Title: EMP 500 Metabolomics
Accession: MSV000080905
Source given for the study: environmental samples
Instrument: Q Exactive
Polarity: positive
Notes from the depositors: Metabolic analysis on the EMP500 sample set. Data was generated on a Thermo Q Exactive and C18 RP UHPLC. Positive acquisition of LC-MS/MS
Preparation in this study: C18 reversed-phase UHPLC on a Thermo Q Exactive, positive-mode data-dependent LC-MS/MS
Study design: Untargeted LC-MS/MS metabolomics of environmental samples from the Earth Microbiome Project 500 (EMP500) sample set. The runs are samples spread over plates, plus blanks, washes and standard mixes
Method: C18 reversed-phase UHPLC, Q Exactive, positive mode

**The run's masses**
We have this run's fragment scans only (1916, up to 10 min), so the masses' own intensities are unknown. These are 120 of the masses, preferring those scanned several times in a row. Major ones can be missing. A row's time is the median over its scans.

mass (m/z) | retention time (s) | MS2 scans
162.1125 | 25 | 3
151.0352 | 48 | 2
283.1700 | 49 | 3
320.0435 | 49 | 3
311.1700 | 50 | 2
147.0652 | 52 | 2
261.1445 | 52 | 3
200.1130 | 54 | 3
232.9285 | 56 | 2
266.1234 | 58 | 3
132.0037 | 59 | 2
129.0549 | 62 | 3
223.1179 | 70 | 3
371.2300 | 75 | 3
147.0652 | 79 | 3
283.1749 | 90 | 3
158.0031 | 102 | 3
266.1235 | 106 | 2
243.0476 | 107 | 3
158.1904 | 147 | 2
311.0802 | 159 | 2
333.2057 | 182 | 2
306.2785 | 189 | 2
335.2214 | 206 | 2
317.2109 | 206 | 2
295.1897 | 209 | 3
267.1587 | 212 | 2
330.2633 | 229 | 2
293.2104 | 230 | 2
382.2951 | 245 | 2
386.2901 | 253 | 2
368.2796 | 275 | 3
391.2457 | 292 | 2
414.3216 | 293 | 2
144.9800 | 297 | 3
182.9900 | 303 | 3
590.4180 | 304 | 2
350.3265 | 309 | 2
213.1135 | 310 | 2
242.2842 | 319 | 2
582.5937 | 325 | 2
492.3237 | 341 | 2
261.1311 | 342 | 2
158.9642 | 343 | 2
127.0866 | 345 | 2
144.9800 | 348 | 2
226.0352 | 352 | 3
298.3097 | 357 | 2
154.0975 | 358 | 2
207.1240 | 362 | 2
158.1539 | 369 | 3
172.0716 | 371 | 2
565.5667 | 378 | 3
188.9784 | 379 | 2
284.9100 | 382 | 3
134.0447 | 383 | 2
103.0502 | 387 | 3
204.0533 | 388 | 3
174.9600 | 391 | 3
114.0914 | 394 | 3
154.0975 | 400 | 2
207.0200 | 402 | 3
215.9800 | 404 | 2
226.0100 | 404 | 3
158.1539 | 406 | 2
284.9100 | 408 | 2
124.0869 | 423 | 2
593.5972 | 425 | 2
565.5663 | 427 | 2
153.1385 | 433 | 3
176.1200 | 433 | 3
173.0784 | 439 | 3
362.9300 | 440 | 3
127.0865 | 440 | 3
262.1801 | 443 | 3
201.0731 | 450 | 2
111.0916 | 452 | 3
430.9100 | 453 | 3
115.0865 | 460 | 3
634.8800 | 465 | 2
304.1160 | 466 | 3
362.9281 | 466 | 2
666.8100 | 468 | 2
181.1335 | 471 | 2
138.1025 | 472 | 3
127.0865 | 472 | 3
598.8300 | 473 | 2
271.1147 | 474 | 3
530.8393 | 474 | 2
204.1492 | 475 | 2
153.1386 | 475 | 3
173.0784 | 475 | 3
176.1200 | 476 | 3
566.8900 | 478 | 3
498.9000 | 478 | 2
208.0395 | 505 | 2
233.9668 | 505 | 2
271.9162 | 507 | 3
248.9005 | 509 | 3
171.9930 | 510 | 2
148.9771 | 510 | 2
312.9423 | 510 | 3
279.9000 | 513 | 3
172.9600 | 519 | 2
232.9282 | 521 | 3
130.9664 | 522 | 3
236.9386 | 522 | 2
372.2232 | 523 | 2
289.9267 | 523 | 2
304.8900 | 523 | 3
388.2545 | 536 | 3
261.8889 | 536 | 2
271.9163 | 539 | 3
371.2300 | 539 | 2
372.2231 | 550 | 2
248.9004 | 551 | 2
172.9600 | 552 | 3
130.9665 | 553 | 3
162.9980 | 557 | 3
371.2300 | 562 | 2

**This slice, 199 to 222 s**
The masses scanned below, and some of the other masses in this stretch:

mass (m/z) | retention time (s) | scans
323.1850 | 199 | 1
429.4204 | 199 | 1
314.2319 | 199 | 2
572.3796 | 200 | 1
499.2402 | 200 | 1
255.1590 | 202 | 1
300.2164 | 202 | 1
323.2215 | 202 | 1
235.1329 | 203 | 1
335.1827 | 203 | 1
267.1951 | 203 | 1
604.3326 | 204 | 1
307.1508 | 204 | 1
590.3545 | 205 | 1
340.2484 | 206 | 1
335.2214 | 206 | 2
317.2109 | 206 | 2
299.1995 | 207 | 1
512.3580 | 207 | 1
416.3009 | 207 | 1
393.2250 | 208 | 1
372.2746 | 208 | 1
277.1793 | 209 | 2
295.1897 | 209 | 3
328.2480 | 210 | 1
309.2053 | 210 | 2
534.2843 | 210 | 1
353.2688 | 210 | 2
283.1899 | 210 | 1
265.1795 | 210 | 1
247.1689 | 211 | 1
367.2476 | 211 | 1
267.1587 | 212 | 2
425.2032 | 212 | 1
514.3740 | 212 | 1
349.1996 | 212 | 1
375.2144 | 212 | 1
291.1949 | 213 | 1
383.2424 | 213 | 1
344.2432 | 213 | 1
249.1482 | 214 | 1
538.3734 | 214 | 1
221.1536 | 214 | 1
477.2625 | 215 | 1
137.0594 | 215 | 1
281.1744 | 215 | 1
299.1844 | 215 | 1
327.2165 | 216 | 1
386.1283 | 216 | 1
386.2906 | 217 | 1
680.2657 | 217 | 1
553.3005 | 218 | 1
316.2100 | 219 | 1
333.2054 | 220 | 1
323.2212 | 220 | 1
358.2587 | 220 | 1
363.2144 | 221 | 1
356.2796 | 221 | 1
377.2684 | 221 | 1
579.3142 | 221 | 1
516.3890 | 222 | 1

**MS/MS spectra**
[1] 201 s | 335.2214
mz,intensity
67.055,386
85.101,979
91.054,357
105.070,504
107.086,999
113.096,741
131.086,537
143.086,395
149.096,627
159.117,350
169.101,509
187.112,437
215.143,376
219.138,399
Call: The ion is C20H31O4+. (p = 1.00).
Peak assignments: 67.055 = C5H7+; 85.101 = C6H13+; 91.054 = C7H7+; 105.070 = C8H9+; 107.086 = C8H11+; 113.096 = C7H13O+; 131.086 = C10H11+; 143.086 = C11H11+; 149.096 = C10H13O+; 159.117 = C12H15+; 169.101 = C13H13+; 187.112 = C13H15O+; 215.143 = C15H19O+; 219.138 = C14H19O2+

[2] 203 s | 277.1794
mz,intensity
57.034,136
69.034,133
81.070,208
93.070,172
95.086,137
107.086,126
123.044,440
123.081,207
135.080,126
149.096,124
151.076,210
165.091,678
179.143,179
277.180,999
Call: The ion is C17H25O3+. (p = 1.00).
Peak assignments: 57.034 = C3H5O+; 69.034 = C4H5O+; 81.070 = C6H9+; 93.070 = C7H9+; 95.086 = C7H11+; 107.086 = C8H11+; 123.044 = C7H7O2+; 123.081 = C8H11O+; 135.080 = C9H11O+; 149.096 = C10H13O+; 151.076 = C9H11O2+; 165.091 = C10H13O2+; 179.143 = C12H19O+ (loss of C5H6O2); 277.180 = C17H25O3+ (precursor)

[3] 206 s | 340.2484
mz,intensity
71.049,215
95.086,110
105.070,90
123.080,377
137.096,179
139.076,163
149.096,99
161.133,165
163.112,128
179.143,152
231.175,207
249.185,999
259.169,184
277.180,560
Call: Likely formula C19H30O4 ([M+NH4]+, ion C19H34NO4+). (p = 0.82).
Peak assignments: 71.049 = C4H7O+; 95.086 = C7H11+; 105.070 = C8H9+; 123.080 = C8H11O+; 137.096 = C9H13O+; 139.076 = C8H11O2+; 149.096 = C10H13O+; 161.133 = C12H17+; 163.112 = C11H15O+; 179.143 = C12H19O+; 231.175 = C16H23O+; 249.185 = C16H25O2+ (loss of C3H9NO2); 259.169 = C17H23O2+; 277.180 = C17H25O3+

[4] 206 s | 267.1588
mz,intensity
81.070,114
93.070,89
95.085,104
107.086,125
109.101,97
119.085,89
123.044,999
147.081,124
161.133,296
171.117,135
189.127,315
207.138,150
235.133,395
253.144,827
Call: Likely formula C15H22O4 ([M+H]+, ion C15H23O4+). (p = 0.87).
Peak assignments: 81.070 = C6H9+; 93.070 = C7H9+; 95.085 = C7H11+; 107.086 = C8H11+; 109.101 = C8H13+; 119.085 = C9H11+; 123.044 = C7H7O2+; 147.081 = C10H11O+; 161.133 = C12H17+; 171.117 = C13H15+; 189.127 = C13H17O+ (loss of C2H6O3); 207.138 = C13H19O2+ (loss of C2H4O2); 235.133 = C14H19O3+ (loss of CH4O); 253.144 = C14H21O4+ (loss of CH2)

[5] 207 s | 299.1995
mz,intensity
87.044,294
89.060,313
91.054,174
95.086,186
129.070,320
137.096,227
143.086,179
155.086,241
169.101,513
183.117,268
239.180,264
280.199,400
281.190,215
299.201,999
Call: The ion is C20H27O2+. (p = 0.99).
Peak assignments: 87.044 = C4H7O2+; 91.054 = C7H7+; 95.086 = C7H11+; 129.070 = C10H9+; 137.096 = C9H13O+; 143.086 = C11H11+; 155.086 = C12H11+; 169.101 = C13H13+; 183.117 = C14H15+; 239.180 = C18H23+ (loss of C2H4O2); 281.190 = C20H25O+ (loss of H2O); 299.201 = C20H27O2+ (precursor)

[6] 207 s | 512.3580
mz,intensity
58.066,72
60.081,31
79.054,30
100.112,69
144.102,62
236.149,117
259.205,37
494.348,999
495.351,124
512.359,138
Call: Likely formula C28H49NO7 ([M+H]+, ion C28H50NO7+). (p = 0.95).
Peak assignments: 58.066 = C3H8N+; 100.112 = C6H14N+; 144.102 = C7H14NO2+; 236.149 = C10H22NO5+; 494.348 = C28H48NO6+ (loss of H2O); 512.359 = C28H50NO7+ (precursor)

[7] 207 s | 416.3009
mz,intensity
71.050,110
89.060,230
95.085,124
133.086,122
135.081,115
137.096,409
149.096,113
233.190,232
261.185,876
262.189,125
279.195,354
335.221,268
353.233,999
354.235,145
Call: Best ion formula, uncertain: C22H42NO6+. This ion alone may not settle the call. (p = 0.88).
Peak assignments: 71.050 = C4H7O+; 95.085 = C7H11+; 135.081 = C9H11O+; 137.096 = C9H13O+; 149.096 = C10H13O+; 335.221 = C20H31O4+; 353.233 = C20H33O5+

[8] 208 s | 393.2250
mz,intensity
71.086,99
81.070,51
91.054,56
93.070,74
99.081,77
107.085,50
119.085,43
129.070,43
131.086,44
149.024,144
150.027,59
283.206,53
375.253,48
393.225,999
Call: Low-mass fragments fit 131.086 C10H11+, 129.070 C10H9+, 119.085 C9H11+, 107.085 C8H11+, 99.081 C6H11O+, 93.070 C7H9+, 91.054 C7H7+, 81.070 C6H9+, 71.086 C5H11+.

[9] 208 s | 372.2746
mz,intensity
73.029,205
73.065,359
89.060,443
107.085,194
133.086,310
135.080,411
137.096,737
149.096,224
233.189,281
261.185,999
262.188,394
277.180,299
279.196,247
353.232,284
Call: Best ion formula, uncertain: C20H38NO5+. (p = 0.89).
Peak assignments: 73.029 = C3H5O2+; 73.065 = C4H9O+; 107.085 = C8H11+; 135.080 = C9H11O+; 137.096 = C9H13O+; 149.096 = C10H13O+; 261.185 = C17H25O2+; 277.180 = C17H25O3+; 279.196 = C17H27O3+

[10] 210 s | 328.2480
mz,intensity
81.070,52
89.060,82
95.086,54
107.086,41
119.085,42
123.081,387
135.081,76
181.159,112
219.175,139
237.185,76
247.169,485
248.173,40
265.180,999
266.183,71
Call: Likely formula C18H30O4 ([M+NH4]+, ion C18H34NO4+). (p = 0.98).
Peak assignments: 81.070 = C6H9+; 95.086 = C7H11+; 107.086 = C8H11+; 119.085 = C9H11+; 123.081 = C8H11O+; 135.081 = C9H11O+; 181.159 = C12H21O+; 219.175 = C15H23O+; 237.185 = C15H25O2+ (loss of C3H9NO2); 247.169 = C16H23O2+; 265.180 = C16H25O3+

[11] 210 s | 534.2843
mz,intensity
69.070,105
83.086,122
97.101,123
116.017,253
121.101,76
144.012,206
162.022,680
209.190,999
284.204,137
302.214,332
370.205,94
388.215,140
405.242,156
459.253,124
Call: Likely formula C24H43N3O8S ([M+H]+, ion C24H44N3O8S+). (p = 0.97). Likely class: Carboxylic acids and derivatives.
Peak assignments: 69.070 = C5H9+; 83.086 = C6H11+; 97.101 = C7H13+; 116.017 = C4H6NOS+; 121.101 = C9H13+; 144.012 = C5H6NO2S+; 162.022 = C5H8NO3S+; 209.190 = C14H25O+; 284.204 = C16H30NOS+; 302.214 = C16H32NO2S+; 370.205 = C19H32NO4S+; 388.215 = C19H34NO5S+; 405.242 = C19H37N2O5S+; 459.253 = C22H39N2O6S+ (loss of C2H5NO2)
Possible structures for C24H43N3O8S [M+H]+ (probability): 0.13 CCCCCCCCCCCC(CC(=O)O)SCC(NC(=O)CCC(N)C(=O)O)C(=O)NCC(=O)O (in silico); 0.06 CCCCCCCCCCC(O)C(CC=O)SCC(NC(=O)CCC(N)C(=O)O)C(=O)NCC(=O)O; 0.81 none of these

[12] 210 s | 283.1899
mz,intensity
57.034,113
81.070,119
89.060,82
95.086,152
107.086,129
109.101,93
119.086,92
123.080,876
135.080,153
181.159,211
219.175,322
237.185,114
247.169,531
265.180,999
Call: The ion is C16H27O4+. (p = 0.99).
Peak assignments: 57.034 = C3H5O+; 81.070 = C6H9+; 95.086 = C7H11+; 107.086 = C8H11+; 109.101 = C8H13+; 119.086 = C9H11+; 123.080 = C8H11O+; 135.080 = C9H11O+; 181.159 = C12H21O+; 219.175 = C15H23O+ (loss of CH2O2 + H2O); 237.185 = C15H25O2+ (loss of CH2O2); 247.169 = C16H23O2+ (loss of 2 H2O); 265.180 = C16H25O3+ (loss of H2O)

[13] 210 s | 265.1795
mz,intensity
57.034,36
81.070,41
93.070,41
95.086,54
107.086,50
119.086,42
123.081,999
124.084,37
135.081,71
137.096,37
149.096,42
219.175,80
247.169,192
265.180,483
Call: The ion is C16H25O3+. (p = 1.00).
Peak assignments: 81.070 = C6H9+; 93.070 = C7H9+; 95.086 = C7H11+; 107.086 = C8H11+; 119.086 = C9H11+; 123.081 = C8H11O+; 135.081 = C9H11O+; 149.096 = C10H13O+; 219.175 = C15H23O+ (loss of CH2O2); 247.169 = C16H23O2+ (loss of H2O); 265.180 = C16H25O3+ (precursor)

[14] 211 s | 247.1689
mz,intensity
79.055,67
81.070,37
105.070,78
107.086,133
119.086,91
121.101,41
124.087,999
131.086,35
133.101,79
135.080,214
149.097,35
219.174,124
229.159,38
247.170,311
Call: The ion is C16H23O2+.

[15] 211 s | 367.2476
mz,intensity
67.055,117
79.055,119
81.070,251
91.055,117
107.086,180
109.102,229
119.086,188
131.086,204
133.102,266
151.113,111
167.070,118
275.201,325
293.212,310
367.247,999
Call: The ion is C21H35O5+. (p = 0.99).
Peak assignments: 67.055 = C5H7+; 79.055 = C6H7+; 81.070 = C6H9+; 91.055 = C7H7+; 107.086 = C8H11+; 109.102 = C8H13+; 119.086 = C9H11+; 131.086 = C10H11+; 133.102 = C10H13+; 151.113 = C10H15O+; 167.070 = C9H11O3+; 275.201 = C18H27O2+ (loss of C3H8O3); 293.212 = C18H29O3+ (loss of C3H6O2); 367.247 = C21H35O5+ (precursor)

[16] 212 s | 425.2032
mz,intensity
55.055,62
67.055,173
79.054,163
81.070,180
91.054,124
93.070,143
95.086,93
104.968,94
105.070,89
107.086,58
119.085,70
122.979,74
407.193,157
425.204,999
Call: Mass differences fit H2O to 407.193. Ranked ion formulas (unconfirmed): C18H33O11+, score 0.80. Top candidate: [M+H]+ of C18H32O11. If C18H33O11+: assigned ions: 407.193 C18H31O10+, 119.085 C9H11+, 107.086 C8H11+, 105.070 C8H9+, 95.086 C7H11+, 93.070 C7H9+, 91.054 C7H7+, 81.070 C6H9+, 79.054 C6H7+, 67.055 C5H7+, 55.055 C4H7+.

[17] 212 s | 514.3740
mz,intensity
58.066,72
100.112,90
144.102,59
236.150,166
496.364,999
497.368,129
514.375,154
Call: Likely formula C28H51NO7 ([M+H]+, ion C28H52NO7+). (p = 0.85).
Peak assignments: 58.066 = C3H8N+; 100.112 = C6H14N+; 144.102 = C7H14NO2+; 236.150 = C10H22NO5+; 496.364 = C28H50NO6+ (loss of H2O); 514.375 = C28H52NO7+ (precursor)

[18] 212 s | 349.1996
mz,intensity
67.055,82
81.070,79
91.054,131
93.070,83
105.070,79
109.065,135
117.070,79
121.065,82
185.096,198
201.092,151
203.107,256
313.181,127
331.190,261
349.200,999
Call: Best ion formula, uncertain: C18H30NaO5+. This ion alone may not settle the call. (p = 0.77).
Peak assignments: 67.055 = C5H7+; 81.070 = C6H9+; 91.054 = C7H7+; 93.070 = C7H9+; 105.070 = C8H9+; 109.065 = C7H9O+; 117.070 = C9H9+; 121.065 = C8H9O+; 185.096 = C13H13O+; 331.190 = C18H28NaO4+ (loss of H2O); 349.200 = C18H30NaO5+ (precursor)

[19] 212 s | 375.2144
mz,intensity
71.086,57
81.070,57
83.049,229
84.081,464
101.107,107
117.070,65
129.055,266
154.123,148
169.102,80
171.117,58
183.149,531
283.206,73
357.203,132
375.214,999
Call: Mass differences fit H2O to 357.203. Ranked ion formulas (unconfirmed): C17H31N2O7+, score 0.61; C18H27N6O3+, score 0.25. Top candidate: [M+H]+ of C17H30N2O7. If C17H31N2O7+: peaks explained: 357.203 C17H29N2O6+, 183.149 C10H19N2O+, 171.117 C13H15+, 169.102 C13H13+, 154.123 C9H16NO+, 129.055 C6H9O3+, 117.070 C9H9+, 101.107 C5H13N2+, 84.081 C5H10N+, 83.049 C5H7O+, 81.070 C6H9+, 71.086 C5H11+.

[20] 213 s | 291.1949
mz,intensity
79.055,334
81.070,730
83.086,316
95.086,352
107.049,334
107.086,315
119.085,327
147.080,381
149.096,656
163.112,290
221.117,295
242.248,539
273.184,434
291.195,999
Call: The ion is C18H27O3+. (p = 1.00).
Peak assignments: 79.055 = C6H7+; 81.070 = C6H9+; 83.086 = C6H11+; 95.086 = C7H11+; 107.049 = C7H7O+; 107.086 = C8H11+; 119.085 = C9H11+; 147.080 = C10H11O+; 149.096 = C10H13O+; 163.112 = C11H15O+; 221.117 = C13H17O3+ (loss of C5H10); 273.184 = C18H25O2+ (loss of H2O); 291.195 = C18H27O3+ (precursor)

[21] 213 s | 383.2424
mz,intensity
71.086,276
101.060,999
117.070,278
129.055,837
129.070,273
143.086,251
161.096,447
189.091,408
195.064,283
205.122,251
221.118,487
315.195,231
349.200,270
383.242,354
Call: Best ion formula, uncertain: C21H35O6+. (p = 0.59).
Peak assignments: 71.086 = C5H11+; 101.060 = C5H9O2+; 117.070 = C9H9+; 129.055 = C6H9O3+; 129.070 = C10H9+; 143.086 = C11H11+; 161.096 = C11H13O+; 189.091 = C12H13O2+; 205.122 = C13H17O2+; 221.118 = C13H17O3+; 315.195 = C20H27O3+; 349.200 = C20H29O5+; 383.242 = C21H35O6+ (precursor)

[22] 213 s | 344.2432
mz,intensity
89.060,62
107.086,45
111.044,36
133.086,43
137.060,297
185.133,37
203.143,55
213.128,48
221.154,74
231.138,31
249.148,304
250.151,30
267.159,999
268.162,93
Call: Likely formula C18H30O5 ([M+NH4]+, ion C18H34NO5+). (p = 0.85).
Peak assignments: 107.086 = C8H11+; 137.060 = C8H9O2+; 213.128 = C15H17O+; 249.148 = C15H21O3+; 267.159 = C15H23O4+

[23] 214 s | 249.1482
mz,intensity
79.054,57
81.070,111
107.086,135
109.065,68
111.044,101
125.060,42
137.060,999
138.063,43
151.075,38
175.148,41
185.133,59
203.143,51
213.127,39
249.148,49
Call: Appears at about the same time as scan 4, and together they fit one molecule, C15H22O4, as [M+H]+ there and [M+H-H2O]+ here. That would make the ion C15H21O3+.
Peak assignments: 79.054 = C6H7+; 81.070 = C6H9+; 107.086 = C8H11+; 109.065 = C7H9O+; 111.044 = C6H7O2+; 125.060 = C7H9O2+; 137.060 = C8H9O2+; 175.148 = C13H19+ (loss of C2H2O3); 185.133 = C14H17+ (loss of CH2O2 + H2O); 203.143 = C14H19O+ (loss of CH2O2); 249.148 = C15H21O3+ (precursor)

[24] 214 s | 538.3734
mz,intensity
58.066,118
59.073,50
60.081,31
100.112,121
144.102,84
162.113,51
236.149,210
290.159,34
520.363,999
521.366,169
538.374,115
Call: Best formula C30H51NO7 as [M+H]+; not identified further.
Peak assignments: 58.066 = C3H8N+; 100.112 = C6H14N+; 144.102 = C7H14NO2+; 162.113 = C7H16NO3+; 236.149 = C10H22NO5+; 520.363 = C30H50NO6+ (loss of H2O); 538.374 = C30H52NO7+ (precursor)

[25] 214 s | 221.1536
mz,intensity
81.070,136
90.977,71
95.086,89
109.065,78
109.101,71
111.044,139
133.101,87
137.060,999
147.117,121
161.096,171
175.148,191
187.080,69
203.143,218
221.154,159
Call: The ion is C14H21O2+. (p = 1.00).
Peak assignments: 81.070 = C6H9+; 95.086 = C7H11+; 109.065 = C7H9O+; 109.101 = C8H13+; 111.044 = C6H7O2+; 133.101 = C10H13+ (loss of C4H8O2); 137.060 = C8H9O2+ (loss of C6H12); 147.117 = C11H15+ (loss of C3H6O2); 161.096 = C11H13O+ (loss of C3H8O); 175.148 = C13H19+ (loss of CH2O2); 203.143 = C14H19O+ (loss of H2O); 221.154 = C14H21O2+ (precursor)

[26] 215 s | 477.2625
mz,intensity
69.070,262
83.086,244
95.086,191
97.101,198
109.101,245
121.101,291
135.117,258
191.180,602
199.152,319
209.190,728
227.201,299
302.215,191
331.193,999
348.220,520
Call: Best ion formula, uncertain: C25H42KO6+. This ion alone may not settle the call. (p = 0.65).
Peak assignments: 69.070 = C5H9+; 83.086 = C6H11+; 95.086 = C7H11+; 97.101 = C7H13+; 109.101 = C8H13+; 121.101 = C9H13+; 135.117 = C10H15+; 191.180 = C14H23+; 209.190 = C14H25O+; 227.201 = C14H27O2+; 348.220 = C23H33K+•

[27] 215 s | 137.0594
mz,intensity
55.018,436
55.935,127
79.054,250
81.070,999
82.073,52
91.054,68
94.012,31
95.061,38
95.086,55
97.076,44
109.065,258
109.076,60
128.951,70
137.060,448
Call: The ion is C8H9O2+. (p = 1.00).
Peak assignments: 55.018 = C3H3O+ (loss of C5H6O); 79.054 = C6H7+ (loss of C2H2O2); 81.070 = C6H9+ (loss of C2O2); 91.054 = C7H7+ (loss of CH2O2); 109.065 = C7H9O+ (loss of CO); 137.060 = C8H9O2+ (precursor)

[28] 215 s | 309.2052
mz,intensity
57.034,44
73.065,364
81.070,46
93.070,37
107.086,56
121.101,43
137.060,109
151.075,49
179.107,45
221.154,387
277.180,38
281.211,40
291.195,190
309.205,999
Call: Best ion formula, uncertain: C18H29O4+. (p = 0.90).
Peak assignments: 57.034 = C3H5O+; 73.065 = C4H9O+; 81.070 = C6H9+; 93.070 = C7H9+; 107.086 = C8H11+; 121.101 = C9H13+; 137.060 = C8H9O2+; 151.075 = C9H11O2+; 179.107 = C11H15O2+; 221.154 = C14H21O2+ (loss of C4H8O2); 277.180 = C17H25O3+ (loss of CH4O); 281.211 = C17H29O3+ (loss of CO); 291.195 = C18H27O3+ (loss of H2O); 309.205 = C18H29O4+ (precursor)

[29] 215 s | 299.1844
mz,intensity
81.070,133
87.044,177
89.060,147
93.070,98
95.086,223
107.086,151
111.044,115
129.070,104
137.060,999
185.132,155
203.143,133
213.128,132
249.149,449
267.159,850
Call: Likely formula C16H26O5 ([M+H]+, ion C16H27O5+). (p = 0.94).
Peak assignments: 81.070 = C6H9+; 87.044 = C4H7O2+; 89.060 = C4H9O2+; 93.070 = C7H9+; 95.086 = C7H11+; 107.086 = C8H11+; 111.044 = C6H7O2+; 129.070 = C10H9+; 137.060 = C8H9O2+; 185.132 = C14H17+; 203.143 = C14H19O+; 213.128 = C15H17O+; 249.149 = C15H21O3+; 267.159 = C15H23O4+ (loss of CH4O)
Possible structures for C16H26O5 [M+H]+ (probability): 0.13 9-(2-methoxy-3,4-dimethyl-5-oxofuran-2-yl)nonanoic acid, COC1(CCCCCCCCC(=O)O)OC(=O)C(C)=C1C (in silico); 0.87 none of these

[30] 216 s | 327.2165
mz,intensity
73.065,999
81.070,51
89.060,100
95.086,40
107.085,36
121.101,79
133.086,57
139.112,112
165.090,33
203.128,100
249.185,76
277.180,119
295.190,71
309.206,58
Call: The ion is C18H31O5+. (p = 0.98).
Peak assignments: 73.065 = C4H9O+; 81.070 = C6H9+; 121.101 = C9H13+; 139.112 = C9H15O+; 203.128 = C10H19O4+; 249.185 = C16H25O2+ (loss of C2H6O3); 277.180 = C17H25O3+; 295.190 = C17H27O4+ (loss of CH4O); 309.206 = C18H29O4+ (loss of H2O)

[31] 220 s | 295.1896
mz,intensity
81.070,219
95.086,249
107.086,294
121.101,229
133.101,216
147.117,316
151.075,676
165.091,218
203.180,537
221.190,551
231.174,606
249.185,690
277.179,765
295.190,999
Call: The ion is C17H27O4+. (p = 1.00).
Peak assignments: 81.070 = C6H9+; 95.086 = C7H11+; 107.086 = C8H11+; 121.101 = C9H13+; 133.101 = C10H13+; 147.117 = C11H15+; 151.075 = C9H11O2+; 165.091 = C10H13O2+; 203.180 = C15H23+ (loss of C2H4O4); 221.190 = C15H25O+ (loss of C2H2O3); 231.174 = C16H23O+ (loss of CH2O2 + H2O); 249.185 = C16H25O2+ (loss of CH2O2); 277.179 = C17H25O3+ (loss of H2O); 295.190 = C17H27O4+ (precursor)

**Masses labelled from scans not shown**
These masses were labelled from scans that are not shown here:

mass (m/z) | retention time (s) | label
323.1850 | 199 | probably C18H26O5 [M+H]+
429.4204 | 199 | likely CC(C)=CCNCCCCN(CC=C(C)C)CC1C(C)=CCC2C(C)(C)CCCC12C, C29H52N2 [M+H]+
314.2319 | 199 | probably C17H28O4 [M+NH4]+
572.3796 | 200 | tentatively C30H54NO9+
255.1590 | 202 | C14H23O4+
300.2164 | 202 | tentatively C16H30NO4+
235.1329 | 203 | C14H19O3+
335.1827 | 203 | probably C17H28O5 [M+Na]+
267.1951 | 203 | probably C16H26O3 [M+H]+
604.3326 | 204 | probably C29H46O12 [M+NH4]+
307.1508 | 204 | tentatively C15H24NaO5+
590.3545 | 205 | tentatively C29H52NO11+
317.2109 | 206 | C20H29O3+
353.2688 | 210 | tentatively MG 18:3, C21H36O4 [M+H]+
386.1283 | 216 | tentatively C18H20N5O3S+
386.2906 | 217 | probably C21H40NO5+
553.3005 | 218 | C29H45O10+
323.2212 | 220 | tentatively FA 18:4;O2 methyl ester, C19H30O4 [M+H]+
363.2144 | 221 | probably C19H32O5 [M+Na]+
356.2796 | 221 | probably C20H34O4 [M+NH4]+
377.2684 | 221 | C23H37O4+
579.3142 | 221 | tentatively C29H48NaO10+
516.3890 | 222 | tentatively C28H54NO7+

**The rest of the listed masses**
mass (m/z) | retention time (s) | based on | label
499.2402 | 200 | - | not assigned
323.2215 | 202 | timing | probably [M+H]+ of the molecule that gives 340.2484 (C19H30O4)
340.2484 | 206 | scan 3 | probably C19H30O4 [M+NH4]+
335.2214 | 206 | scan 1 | C20H31O4+
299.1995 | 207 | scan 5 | C20H27O2+
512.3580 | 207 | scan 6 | probably C28H49NO7 [M+H]+
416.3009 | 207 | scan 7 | tentatively C22H42NO6+
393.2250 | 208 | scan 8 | not assigned
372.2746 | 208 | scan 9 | tentatively C20H38NO5+
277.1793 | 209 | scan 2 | C17H25O3+
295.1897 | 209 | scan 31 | C17H27O4+
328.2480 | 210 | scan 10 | probably C18H30O4 [M+NH4]+
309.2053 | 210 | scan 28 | tentatively C18H29O4+
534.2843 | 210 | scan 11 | probably C24H43N3O8S [M+H]+
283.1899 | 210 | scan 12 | C16H27O4+
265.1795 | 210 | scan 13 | C16H25O3+
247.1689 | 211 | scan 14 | probably C16H23O2+
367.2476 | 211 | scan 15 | C21H35O5+
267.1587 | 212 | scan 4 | probably C15H22O4 [M+H]+
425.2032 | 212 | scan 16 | not assigned
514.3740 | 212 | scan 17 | probably C28H51NO7 [M+H]+
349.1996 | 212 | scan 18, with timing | probably [M+Na]+ of the molecule that gives 344.2432 (C18H30O5)
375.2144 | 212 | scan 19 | not assigned
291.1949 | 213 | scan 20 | C18H27O3+
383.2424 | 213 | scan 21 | tentatively C21H35O6+
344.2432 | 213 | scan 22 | probably C18H30O5 [M+NH4]+
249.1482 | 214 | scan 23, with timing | probably [M+H-H2O]+ of the molecule that gives 267.1587 (C15H22O4)
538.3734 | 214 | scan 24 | probably C30H51NO7 [M+H]+
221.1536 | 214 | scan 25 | C14H21O2+
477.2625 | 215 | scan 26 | tentatively C25H42KO6+
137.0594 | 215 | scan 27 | C8H9O2+
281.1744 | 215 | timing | probably [M+H-H2O]+ of the molecule that gives 299.1844 (C16H26O5)
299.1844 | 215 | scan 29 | probably C16H26O5 [M+H]+
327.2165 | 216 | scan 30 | C18H31O5+
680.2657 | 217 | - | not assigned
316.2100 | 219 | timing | probably [M+NH4]+ of the molecule that gives 299.1844 (C16H26O5)
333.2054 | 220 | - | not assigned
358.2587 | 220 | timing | probably [M+NH4]+ of the molecule that gives 363.2144 (C19H32O5)

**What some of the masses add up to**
- At 206 s, 2 masses probably come from one molecule, C19H30O4: 340.2484 [M+NH4]+ and 323.2215 [M+H]+.
- At 212 s, 2 masses probably come from one molecule, C15H22O4: 267.1587 [M+H]+ and 249.1482 [M+H-H2O]+.
- At 213 s, 2 masses probably come from one molecule, C18H30O5: 344.2432 [M+NH4]+ and 349.1996 [M+Na]+.
- At 215 s, 3 masses probably come from one molecule, C16H26O5: 299.1844 [M+H]+, 316.2100 [M+NH4]+ and 281.1744 [M+H-H2O]+.
- At 221 s, 2 masses probably come from one molecule, C19H32O5: 363.2144 [M+Na]+ and 358.2587 [M+NH4]+.